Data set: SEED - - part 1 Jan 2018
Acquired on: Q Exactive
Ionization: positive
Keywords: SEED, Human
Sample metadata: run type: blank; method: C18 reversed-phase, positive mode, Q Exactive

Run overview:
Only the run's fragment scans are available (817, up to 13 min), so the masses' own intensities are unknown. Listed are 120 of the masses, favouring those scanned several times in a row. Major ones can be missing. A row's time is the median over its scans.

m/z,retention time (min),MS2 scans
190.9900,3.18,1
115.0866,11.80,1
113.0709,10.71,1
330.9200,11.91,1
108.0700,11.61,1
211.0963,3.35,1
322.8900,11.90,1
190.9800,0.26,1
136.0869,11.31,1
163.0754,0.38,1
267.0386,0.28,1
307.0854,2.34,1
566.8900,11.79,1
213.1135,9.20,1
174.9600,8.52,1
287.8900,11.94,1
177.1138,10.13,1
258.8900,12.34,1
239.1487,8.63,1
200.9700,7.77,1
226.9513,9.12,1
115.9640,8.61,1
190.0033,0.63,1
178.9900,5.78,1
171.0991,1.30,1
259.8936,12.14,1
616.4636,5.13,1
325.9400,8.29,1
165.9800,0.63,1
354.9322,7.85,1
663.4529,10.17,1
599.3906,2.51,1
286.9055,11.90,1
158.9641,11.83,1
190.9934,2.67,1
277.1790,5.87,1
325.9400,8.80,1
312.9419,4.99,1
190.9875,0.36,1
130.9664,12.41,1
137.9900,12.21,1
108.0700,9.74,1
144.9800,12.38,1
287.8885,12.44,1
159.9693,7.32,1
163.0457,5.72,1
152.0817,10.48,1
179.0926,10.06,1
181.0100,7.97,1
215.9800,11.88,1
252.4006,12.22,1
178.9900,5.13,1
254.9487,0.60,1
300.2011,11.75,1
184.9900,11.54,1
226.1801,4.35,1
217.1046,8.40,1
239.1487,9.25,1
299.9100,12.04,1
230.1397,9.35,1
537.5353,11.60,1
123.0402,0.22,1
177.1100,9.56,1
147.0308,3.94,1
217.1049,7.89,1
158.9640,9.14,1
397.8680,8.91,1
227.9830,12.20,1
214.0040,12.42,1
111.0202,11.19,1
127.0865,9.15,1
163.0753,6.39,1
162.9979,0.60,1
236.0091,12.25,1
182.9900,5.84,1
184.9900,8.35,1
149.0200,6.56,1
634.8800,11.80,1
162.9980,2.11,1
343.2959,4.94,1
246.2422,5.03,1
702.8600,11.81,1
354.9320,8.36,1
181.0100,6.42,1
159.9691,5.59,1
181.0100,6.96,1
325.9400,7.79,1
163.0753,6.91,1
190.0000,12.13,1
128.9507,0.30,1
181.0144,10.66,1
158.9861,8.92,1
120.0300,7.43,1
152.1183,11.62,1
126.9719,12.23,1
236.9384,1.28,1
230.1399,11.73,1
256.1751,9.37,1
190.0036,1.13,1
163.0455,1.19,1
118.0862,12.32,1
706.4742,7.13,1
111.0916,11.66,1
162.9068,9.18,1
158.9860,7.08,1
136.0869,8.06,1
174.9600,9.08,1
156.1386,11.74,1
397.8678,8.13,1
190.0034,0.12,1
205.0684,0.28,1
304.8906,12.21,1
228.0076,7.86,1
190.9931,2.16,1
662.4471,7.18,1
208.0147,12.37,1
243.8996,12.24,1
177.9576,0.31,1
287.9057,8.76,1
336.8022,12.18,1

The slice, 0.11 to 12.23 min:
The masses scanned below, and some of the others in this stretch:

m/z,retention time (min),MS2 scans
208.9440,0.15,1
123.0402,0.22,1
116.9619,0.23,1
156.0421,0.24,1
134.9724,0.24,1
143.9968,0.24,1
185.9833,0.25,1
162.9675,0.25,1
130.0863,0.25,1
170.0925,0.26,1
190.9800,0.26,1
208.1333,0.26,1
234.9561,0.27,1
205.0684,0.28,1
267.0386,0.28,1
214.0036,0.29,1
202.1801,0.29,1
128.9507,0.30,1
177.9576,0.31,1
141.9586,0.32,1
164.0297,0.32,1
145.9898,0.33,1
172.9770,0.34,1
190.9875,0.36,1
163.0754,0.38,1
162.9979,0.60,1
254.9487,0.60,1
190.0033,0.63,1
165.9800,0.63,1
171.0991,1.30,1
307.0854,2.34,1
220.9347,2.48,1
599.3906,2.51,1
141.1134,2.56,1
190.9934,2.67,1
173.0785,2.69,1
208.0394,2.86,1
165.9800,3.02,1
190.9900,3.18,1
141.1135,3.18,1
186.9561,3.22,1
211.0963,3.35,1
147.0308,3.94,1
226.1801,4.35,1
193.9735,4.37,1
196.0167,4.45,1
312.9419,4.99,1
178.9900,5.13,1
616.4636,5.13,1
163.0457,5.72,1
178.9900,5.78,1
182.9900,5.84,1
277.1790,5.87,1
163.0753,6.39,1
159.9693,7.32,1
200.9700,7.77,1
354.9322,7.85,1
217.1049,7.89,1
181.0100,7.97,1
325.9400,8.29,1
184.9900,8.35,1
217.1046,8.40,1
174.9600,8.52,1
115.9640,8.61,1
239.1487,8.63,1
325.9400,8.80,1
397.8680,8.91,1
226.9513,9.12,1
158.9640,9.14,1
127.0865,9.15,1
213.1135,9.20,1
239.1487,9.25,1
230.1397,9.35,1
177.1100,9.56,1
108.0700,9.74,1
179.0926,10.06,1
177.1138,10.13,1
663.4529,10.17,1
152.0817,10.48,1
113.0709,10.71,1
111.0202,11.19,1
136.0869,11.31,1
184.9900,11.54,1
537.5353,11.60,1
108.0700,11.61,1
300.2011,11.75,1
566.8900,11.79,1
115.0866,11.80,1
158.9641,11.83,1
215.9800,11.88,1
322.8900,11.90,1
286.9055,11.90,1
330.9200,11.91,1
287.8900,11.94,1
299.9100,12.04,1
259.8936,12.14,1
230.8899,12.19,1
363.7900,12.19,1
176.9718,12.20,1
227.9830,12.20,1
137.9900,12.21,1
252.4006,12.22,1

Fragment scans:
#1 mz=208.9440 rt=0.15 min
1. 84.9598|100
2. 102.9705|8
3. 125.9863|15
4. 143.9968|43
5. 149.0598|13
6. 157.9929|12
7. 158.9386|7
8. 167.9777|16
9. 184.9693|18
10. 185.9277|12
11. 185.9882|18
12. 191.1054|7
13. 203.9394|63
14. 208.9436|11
Reads as inorganic or metal-containing ion. Estimated probability 0.80.

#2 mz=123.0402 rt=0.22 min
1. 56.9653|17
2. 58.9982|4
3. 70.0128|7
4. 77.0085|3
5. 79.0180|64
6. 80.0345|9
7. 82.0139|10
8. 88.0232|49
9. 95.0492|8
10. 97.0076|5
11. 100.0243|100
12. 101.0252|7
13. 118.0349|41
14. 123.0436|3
Reads as magnesium adduct ion (MgC4H7N2O+). A better scan would help confirm this. Estimated probability 0.85.

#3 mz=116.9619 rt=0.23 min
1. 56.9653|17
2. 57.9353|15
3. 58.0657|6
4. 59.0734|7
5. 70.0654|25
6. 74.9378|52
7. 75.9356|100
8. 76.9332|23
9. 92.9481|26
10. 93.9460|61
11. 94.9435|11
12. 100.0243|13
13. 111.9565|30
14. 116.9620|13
Reads as inorganic or metal-containing ion. Estimated probability 0.80.

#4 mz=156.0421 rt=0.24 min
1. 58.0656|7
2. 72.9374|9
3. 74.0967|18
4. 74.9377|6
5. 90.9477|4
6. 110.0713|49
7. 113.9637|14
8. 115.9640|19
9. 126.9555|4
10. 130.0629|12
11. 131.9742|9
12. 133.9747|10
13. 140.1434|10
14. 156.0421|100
Best ion formula, uncertain: C3H11NO4P+. The call may need more than this one scan. Some main peaks are unassigned, so the spectrum may be mixed.

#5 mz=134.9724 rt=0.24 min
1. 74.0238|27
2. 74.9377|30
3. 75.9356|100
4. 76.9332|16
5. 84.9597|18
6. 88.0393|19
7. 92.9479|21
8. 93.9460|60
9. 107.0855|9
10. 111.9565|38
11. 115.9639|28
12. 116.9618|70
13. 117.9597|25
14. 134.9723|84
Reads as inorganic or metal-containing ion. Estimated probability 0.80.

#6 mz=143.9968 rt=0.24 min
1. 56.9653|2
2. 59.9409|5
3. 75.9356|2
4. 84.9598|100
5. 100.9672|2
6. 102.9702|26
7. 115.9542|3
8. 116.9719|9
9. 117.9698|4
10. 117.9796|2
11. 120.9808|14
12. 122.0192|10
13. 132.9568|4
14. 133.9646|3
Reads as inorganic or metal-containing ion. Estimated probability 0.80.

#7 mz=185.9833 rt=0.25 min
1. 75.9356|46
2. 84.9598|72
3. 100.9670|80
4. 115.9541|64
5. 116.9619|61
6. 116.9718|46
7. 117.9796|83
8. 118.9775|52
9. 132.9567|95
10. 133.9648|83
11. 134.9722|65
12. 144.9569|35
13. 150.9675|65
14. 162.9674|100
Reads as inorganic or metal-containing ion. Estimated probability 0.80.

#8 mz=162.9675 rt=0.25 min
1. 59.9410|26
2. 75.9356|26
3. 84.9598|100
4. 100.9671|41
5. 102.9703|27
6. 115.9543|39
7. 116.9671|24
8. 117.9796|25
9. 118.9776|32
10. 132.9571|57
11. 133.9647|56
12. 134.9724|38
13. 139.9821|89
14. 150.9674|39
Reads as inorganic or metal-containing ion. Estimated probability 0.80.

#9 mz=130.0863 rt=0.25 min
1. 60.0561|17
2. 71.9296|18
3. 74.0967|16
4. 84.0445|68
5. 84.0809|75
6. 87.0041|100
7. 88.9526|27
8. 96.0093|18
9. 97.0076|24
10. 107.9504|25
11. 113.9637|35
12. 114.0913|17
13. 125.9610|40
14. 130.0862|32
Likely formula C6H11NO2 ([M+H]+, ion C6H12NO2+).

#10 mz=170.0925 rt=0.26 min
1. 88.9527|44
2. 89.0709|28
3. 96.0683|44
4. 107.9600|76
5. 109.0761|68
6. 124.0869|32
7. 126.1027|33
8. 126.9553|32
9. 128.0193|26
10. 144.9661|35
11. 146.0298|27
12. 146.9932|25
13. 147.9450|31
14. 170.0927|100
Likely formula C7H11N3O2 ([M+H]+, ion C7H12N3O2+).

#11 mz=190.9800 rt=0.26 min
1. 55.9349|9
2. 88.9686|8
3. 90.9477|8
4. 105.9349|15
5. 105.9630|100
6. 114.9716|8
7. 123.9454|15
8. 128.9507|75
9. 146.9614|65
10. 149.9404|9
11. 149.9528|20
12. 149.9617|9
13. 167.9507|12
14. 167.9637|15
Reads as inorganic or metal-containing ion. Estimated probability 0.80.

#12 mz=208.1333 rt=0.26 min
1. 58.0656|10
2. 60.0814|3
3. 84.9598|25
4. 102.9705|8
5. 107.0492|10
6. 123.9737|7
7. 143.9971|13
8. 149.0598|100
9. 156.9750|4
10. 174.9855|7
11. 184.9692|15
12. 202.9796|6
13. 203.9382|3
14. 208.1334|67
Ion formula C12H18NO2+; adduct and structure open. A better scan would help confirm this. Estimated probability 0.98.
Fragment ions:
  m/z 58.0656 C3H8N+
  m/z 107.0492 C7H7O+
  m/z 149.0598 C9H9O2+ (C3H9N lost)
  m/z 208.1334 C12H18NO2+ (precursor)

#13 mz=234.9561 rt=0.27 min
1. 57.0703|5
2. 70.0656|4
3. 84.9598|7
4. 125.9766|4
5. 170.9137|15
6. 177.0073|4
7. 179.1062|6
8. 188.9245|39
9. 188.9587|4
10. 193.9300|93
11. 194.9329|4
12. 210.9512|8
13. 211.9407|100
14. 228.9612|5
Reads as inorganic or metal-containing ion. Estimated probability 0.80.

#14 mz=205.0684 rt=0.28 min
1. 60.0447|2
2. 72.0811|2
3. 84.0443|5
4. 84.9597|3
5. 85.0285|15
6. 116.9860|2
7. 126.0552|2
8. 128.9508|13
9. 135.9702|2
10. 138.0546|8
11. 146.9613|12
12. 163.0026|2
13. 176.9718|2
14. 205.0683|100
Best ion formula, uncertain: C6H14NaO6+. A better scan would help confirm this.

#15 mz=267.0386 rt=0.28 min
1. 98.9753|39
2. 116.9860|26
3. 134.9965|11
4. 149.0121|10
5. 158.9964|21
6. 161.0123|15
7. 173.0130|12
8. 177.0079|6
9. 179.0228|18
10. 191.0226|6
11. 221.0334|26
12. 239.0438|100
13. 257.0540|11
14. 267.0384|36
Reads as metal adduct ion. Estimated probability 0.75.

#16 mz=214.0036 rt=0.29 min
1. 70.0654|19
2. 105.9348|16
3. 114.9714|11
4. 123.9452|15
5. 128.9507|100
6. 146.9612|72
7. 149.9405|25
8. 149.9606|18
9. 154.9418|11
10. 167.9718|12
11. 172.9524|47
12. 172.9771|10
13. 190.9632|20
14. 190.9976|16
Reads as inorganic or metal-containing ion. Estimated probability 0.80.

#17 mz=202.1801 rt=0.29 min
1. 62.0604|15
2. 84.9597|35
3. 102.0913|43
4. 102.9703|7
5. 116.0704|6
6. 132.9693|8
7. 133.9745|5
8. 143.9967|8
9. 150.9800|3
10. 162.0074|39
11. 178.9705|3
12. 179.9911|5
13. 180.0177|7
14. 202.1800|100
Tentatively 4-Hydroxy-1-(2-hydroxyethyl)-2,2,6,6-tetramethylpiperidine, CC1(C)CC(O)CC(C)(C)N1CCO (C11H23NO2, [M+H]+).

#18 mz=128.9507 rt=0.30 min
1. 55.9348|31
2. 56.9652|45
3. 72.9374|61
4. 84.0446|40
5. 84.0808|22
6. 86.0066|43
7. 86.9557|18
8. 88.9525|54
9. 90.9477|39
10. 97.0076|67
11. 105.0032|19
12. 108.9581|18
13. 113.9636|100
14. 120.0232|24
Reads as iron adduct ion (FeC2H3NO2+). Estimated probability 0.97.

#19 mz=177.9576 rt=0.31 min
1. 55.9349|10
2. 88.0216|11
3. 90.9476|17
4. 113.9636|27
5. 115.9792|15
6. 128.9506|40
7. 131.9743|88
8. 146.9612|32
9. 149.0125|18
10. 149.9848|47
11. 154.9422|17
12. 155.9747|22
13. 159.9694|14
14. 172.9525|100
Reads as inorganic or metal-containing ion. Estimated probability 0.80.

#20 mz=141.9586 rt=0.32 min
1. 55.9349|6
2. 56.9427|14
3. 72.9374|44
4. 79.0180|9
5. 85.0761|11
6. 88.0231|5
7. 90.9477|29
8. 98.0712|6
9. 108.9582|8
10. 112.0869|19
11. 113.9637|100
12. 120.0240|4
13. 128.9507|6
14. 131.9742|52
Reads as inorganic or metal-containing ion. Estimated probability 0.80.

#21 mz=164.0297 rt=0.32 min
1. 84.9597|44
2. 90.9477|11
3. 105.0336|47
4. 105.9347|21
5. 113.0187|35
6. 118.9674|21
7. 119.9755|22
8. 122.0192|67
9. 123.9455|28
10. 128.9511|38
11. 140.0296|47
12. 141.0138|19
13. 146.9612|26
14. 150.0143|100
Losses from the precursor: C2H2O to 122.0192. No confident formula. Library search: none.

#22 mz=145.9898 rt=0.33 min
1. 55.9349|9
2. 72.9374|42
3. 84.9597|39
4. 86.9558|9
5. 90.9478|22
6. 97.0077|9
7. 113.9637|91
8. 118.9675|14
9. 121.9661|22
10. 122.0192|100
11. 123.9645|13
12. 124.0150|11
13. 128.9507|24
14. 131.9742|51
Reads as inorganic or metal-containing ion. Estimated probability 0.80.

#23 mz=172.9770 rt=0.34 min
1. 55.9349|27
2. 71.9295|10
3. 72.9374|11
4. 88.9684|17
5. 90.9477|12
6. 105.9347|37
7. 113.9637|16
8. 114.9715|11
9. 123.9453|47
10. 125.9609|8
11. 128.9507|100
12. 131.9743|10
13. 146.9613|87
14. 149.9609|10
Reads as inorganic or metal-containing ion. Estimated probability 0.80.

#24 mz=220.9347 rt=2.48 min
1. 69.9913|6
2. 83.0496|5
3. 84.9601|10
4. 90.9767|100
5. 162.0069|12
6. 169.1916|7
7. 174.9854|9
Reads as inorganic or metal-containing ion. Estimated probability 0.80.

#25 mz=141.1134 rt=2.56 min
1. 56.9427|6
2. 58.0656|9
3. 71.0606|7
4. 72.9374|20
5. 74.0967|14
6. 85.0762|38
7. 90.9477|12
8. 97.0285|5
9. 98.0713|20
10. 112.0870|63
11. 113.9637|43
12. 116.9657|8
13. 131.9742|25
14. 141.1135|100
Tentatively Methenamine, C1N2CN3CN1CN(C2)C3 (C6H12N4, [M+H]+). Estimated probability 0.63.
Fragment ions:
  m/z 58.0656 C3H8N+ (C3H5N3 lost)
  m/z 71.0606 C3H7N2+ (C3H6N2 lost)
  m/z 74.0967 C4H12N+ (C2HN3 lost)
  m/z 85.0762 C4H9N2+ (C2H4N2 lost)
  m/z 98.0713 C4H8N3+ (C2H5N lost)
  m/z 112.0870 C5H10N3+ (CH3N lost)
  m/z 141.1135 C6H13N4+ (precursor)
Structure candidates for C6H12N4 [M+H]+, most likely first:
  Methenamine, C1N2CN3CN1CN(C2)C3: 0.63
  1,3,5,7-tetrazatricyclo[5.1.1.13,5]decane, C1N2CN1CN1CN(C1)C2: 0.08
  not listed: 0.29

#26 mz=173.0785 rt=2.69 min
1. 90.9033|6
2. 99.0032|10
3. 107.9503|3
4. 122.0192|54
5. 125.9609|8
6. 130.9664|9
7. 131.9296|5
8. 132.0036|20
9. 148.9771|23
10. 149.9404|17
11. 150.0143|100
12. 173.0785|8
Best ion formula, uncertain: C6H14NaO4+. The call may need more than this one scan. Some main peaks are unassigned, so the spectrum may be mixed.

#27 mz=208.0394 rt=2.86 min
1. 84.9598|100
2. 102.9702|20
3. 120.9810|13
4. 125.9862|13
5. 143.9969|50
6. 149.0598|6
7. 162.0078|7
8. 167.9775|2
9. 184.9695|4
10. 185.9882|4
Reads as calcium adduct ion (CaC7H10N3O2+). Estimated probability 0.80.

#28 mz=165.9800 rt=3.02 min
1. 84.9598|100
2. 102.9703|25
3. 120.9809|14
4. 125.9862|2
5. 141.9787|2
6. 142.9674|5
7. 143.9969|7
Reads as inorganic or metal-containing ion. Estimated probability 0.80.

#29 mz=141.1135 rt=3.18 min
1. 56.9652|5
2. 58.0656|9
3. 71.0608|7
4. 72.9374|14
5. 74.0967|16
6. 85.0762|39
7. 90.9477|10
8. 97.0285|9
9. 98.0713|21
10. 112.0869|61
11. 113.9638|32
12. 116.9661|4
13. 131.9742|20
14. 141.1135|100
Tentatively Methenamine, C1N2CN3CN1CN(C2)C3 (C6H12N4, [M+H]+). Estimated probability 0.63.
Fragment ions:
  m/z 58.0656 C3H8N+ (C3H5N3 lost)
  m/z 71.0608 C3H7N2+ (C3H6N2 lost)
  m/z 74.0967 C4H12N+ (C2HN3 lost)
  m/z 85.0762 C4H9N2+ (C2H4N2 lost)
  m/z 98.0713 C4H8N3+ (C2H5N lost)
  m/z 112.0869 C5H10N3+ (CH3N lost)
  m/z 141.1135 C6H13N4+ (precursor)
Structure candidates for C6H12N4 [M+H]+, most likely first:
  Methenamine, C1N2CN3CN1CN(C2)C3: 0.63
  1,3,5,7-tetrazatricyclo[5.1.1.13,5]decane, C1N2CN1CN1CN(C1)C2: 0.08
  not listed: 0.29

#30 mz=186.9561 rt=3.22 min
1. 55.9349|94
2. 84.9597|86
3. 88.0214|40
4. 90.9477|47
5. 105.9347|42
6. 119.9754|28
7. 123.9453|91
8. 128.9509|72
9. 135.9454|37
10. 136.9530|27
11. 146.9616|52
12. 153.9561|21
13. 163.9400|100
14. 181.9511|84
Reads as inorganic or metal-containing ion. Estimated probability 0.80.

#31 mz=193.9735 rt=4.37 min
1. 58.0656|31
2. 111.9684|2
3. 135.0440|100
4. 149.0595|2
Reads as inorganic or metal-containing ion. A better scan would help confirm this. Estimated probability 0.78.

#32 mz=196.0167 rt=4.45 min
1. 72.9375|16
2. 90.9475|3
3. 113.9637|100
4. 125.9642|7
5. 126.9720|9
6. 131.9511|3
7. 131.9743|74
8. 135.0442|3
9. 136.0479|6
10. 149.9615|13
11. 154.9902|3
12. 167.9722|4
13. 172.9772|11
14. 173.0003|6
Reads as inorganic or metal-containing ion. Estimated probability 0.80.

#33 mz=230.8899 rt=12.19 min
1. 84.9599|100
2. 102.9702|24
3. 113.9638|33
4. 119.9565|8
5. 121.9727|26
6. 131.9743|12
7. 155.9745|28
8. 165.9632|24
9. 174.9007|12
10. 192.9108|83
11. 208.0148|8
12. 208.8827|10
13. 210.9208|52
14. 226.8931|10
Reads as inorganic or metal-containing ion. Estimated probability 0.80.

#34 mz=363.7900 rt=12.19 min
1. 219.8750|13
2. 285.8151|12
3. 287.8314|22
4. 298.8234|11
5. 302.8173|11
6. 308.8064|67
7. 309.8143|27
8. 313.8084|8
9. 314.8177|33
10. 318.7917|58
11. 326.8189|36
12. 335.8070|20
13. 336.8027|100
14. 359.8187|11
Reads as inorganic or metal-containing ion. Estimated probability 0.80.

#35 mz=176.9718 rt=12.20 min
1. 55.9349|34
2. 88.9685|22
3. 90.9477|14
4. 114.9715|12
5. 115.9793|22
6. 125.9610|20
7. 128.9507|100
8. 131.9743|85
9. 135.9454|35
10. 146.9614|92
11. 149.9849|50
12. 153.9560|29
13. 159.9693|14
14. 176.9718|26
Reads as inorganic or metal-containing ion. Estimated probability 0.80.

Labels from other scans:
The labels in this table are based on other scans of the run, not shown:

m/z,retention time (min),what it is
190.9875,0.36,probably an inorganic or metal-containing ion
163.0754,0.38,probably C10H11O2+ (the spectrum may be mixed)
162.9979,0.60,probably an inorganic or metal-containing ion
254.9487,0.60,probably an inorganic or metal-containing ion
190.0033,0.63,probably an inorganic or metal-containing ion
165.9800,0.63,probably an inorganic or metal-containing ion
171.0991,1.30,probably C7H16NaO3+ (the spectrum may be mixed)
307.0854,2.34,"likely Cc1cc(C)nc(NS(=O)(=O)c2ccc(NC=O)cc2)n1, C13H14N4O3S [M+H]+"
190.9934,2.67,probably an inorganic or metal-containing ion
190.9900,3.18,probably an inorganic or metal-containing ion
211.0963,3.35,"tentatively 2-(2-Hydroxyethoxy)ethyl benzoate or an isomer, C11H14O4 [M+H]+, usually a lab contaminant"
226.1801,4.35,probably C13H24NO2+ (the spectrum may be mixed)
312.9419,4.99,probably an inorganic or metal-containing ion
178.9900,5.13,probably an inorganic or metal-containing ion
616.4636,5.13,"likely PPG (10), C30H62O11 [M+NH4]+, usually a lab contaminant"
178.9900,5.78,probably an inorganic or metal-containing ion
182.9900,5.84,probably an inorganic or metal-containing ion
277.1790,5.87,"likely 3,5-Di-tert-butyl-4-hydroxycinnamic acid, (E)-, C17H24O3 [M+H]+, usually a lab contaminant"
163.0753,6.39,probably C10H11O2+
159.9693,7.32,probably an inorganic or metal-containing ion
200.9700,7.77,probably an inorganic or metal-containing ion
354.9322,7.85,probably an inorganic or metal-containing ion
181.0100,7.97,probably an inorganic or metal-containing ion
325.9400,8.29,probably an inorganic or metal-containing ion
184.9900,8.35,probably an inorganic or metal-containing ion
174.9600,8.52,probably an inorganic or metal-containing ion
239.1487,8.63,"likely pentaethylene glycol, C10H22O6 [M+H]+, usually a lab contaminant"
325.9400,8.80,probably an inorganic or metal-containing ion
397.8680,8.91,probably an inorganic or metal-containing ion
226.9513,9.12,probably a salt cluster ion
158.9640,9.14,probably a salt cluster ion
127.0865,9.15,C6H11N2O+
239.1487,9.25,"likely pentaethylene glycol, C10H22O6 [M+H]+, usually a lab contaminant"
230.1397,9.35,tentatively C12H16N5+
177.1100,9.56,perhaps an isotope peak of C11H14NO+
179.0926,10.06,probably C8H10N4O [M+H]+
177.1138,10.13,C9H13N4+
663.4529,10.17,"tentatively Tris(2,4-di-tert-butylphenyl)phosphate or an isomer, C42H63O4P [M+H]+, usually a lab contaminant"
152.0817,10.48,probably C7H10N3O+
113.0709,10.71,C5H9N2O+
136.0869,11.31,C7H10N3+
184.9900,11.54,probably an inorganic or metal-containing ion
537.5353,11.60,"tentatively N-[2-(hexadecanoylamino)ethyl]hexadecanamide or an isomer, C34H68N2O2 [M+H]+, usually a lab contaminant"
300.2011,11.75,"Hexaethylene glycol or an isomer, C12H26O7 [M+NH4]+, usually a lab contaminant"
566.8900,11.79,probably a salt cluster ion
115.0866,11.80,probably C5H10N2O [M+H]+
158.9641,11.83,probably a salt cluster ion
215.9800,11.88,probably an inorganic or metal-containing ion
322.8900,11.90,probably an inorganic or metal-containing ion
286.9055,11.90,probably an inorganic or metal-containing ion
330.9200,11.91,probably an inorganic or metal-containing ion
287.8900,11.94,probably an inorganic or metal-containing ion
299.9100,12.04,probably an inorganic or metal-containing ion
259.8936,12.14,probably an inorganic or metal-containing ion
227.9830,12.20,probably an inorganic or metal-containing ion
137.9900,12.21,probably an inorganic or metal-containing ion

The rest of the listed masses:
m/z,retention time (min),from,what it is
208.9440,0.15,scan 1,probably an inorganic or metal-containing ion
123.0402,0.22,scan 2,probably a magnesium adduct ion
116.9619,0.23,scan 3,probably an inorganic or metal-containing ion
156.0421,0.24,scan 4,tentatively C3H11NO4P+ (the spectrum may be mixed)
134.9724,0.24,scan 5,probably an inorganic or metal-containing ion
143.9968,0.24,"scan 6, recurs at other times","probably an inorganic or metal-containing ion (perhaps background, or a peak's tail)"
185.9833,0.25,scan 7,probably an inorganic or metal-containing ion
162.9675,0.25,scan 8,probably an inorganic or metal-containing ion
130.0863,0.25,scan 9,probably C6H11NO2 [M+H]+
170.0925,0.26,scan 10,probably C7H11N3O2 [M+H]+
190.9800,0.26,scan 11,probably an inorganic or metal-containing ion
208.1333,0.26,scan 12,probably C12H18NO2+
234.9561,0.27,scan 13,probably an inorganic or metal-containing ion
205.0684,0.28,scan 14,tentatively C6H14NaO6+
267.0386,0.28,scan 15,probably a metal adduct ion
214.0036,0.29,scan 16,probably an inorganic or metal-containing ion
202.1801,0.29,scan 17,"tentatively 4-Hydroxy-1-(2-hydroxyethyl)-2,2,6,6-tetramethylpiperidine, C11H23NO2 [M+H]+, usually a lab contaminant"
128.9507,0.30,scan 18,probably an iron adduct ion
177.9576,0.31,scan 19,probably an inorganic or metal-containing ion
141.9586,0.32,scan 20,probably an inorganic or metal-containing ion
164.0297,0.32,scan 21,not assigned
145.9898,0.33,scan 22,probably an inorganic or metal-containing ion
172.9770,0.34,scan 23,probably an inorganic or metal-containing ion
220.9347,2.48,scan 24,probably an inorganic or metal-containing ion
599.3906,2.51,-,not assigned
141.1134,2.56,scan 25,"tentatively Methenamine, C6H12N4 [M+H]+, usually a lab contaminant"
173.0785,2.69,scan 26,tentatively C6H14NaO4+ (the spectrum may be mixed)
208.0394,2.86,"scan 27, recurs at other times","probably a calcium adduct ion (perhaps background, or a peak's tail)"
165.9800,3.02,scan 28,probably an inorganic or metal-containing ion
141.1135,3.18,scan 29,"tentatively Methenamine, C6H12N4 [M+H]+, usually a lab contaminant"
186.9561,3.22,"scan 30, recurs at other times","probably an inorganic or metal-containing ion (perhaps background, or a peak's tail)"
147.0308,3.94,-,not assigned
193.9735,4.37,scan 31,probably an inorganic or metal-containing ion
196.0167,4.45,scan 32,probably an inorganic or metal-containing ion
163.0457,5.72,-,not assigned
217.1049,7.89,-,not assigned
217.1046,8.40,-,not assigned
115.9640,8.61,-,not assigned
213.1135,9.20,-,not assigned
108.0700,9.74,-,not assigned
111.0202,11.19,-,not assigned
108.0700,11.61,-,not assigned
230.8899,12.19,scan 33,probably an inorganic or metal-containing ion
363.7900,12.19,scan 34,probably an inorganic or metal-containing ion
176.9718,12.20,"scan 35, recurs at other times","probably an inorganic or metal-containing ion (perhaps background, or a peak's tail)"
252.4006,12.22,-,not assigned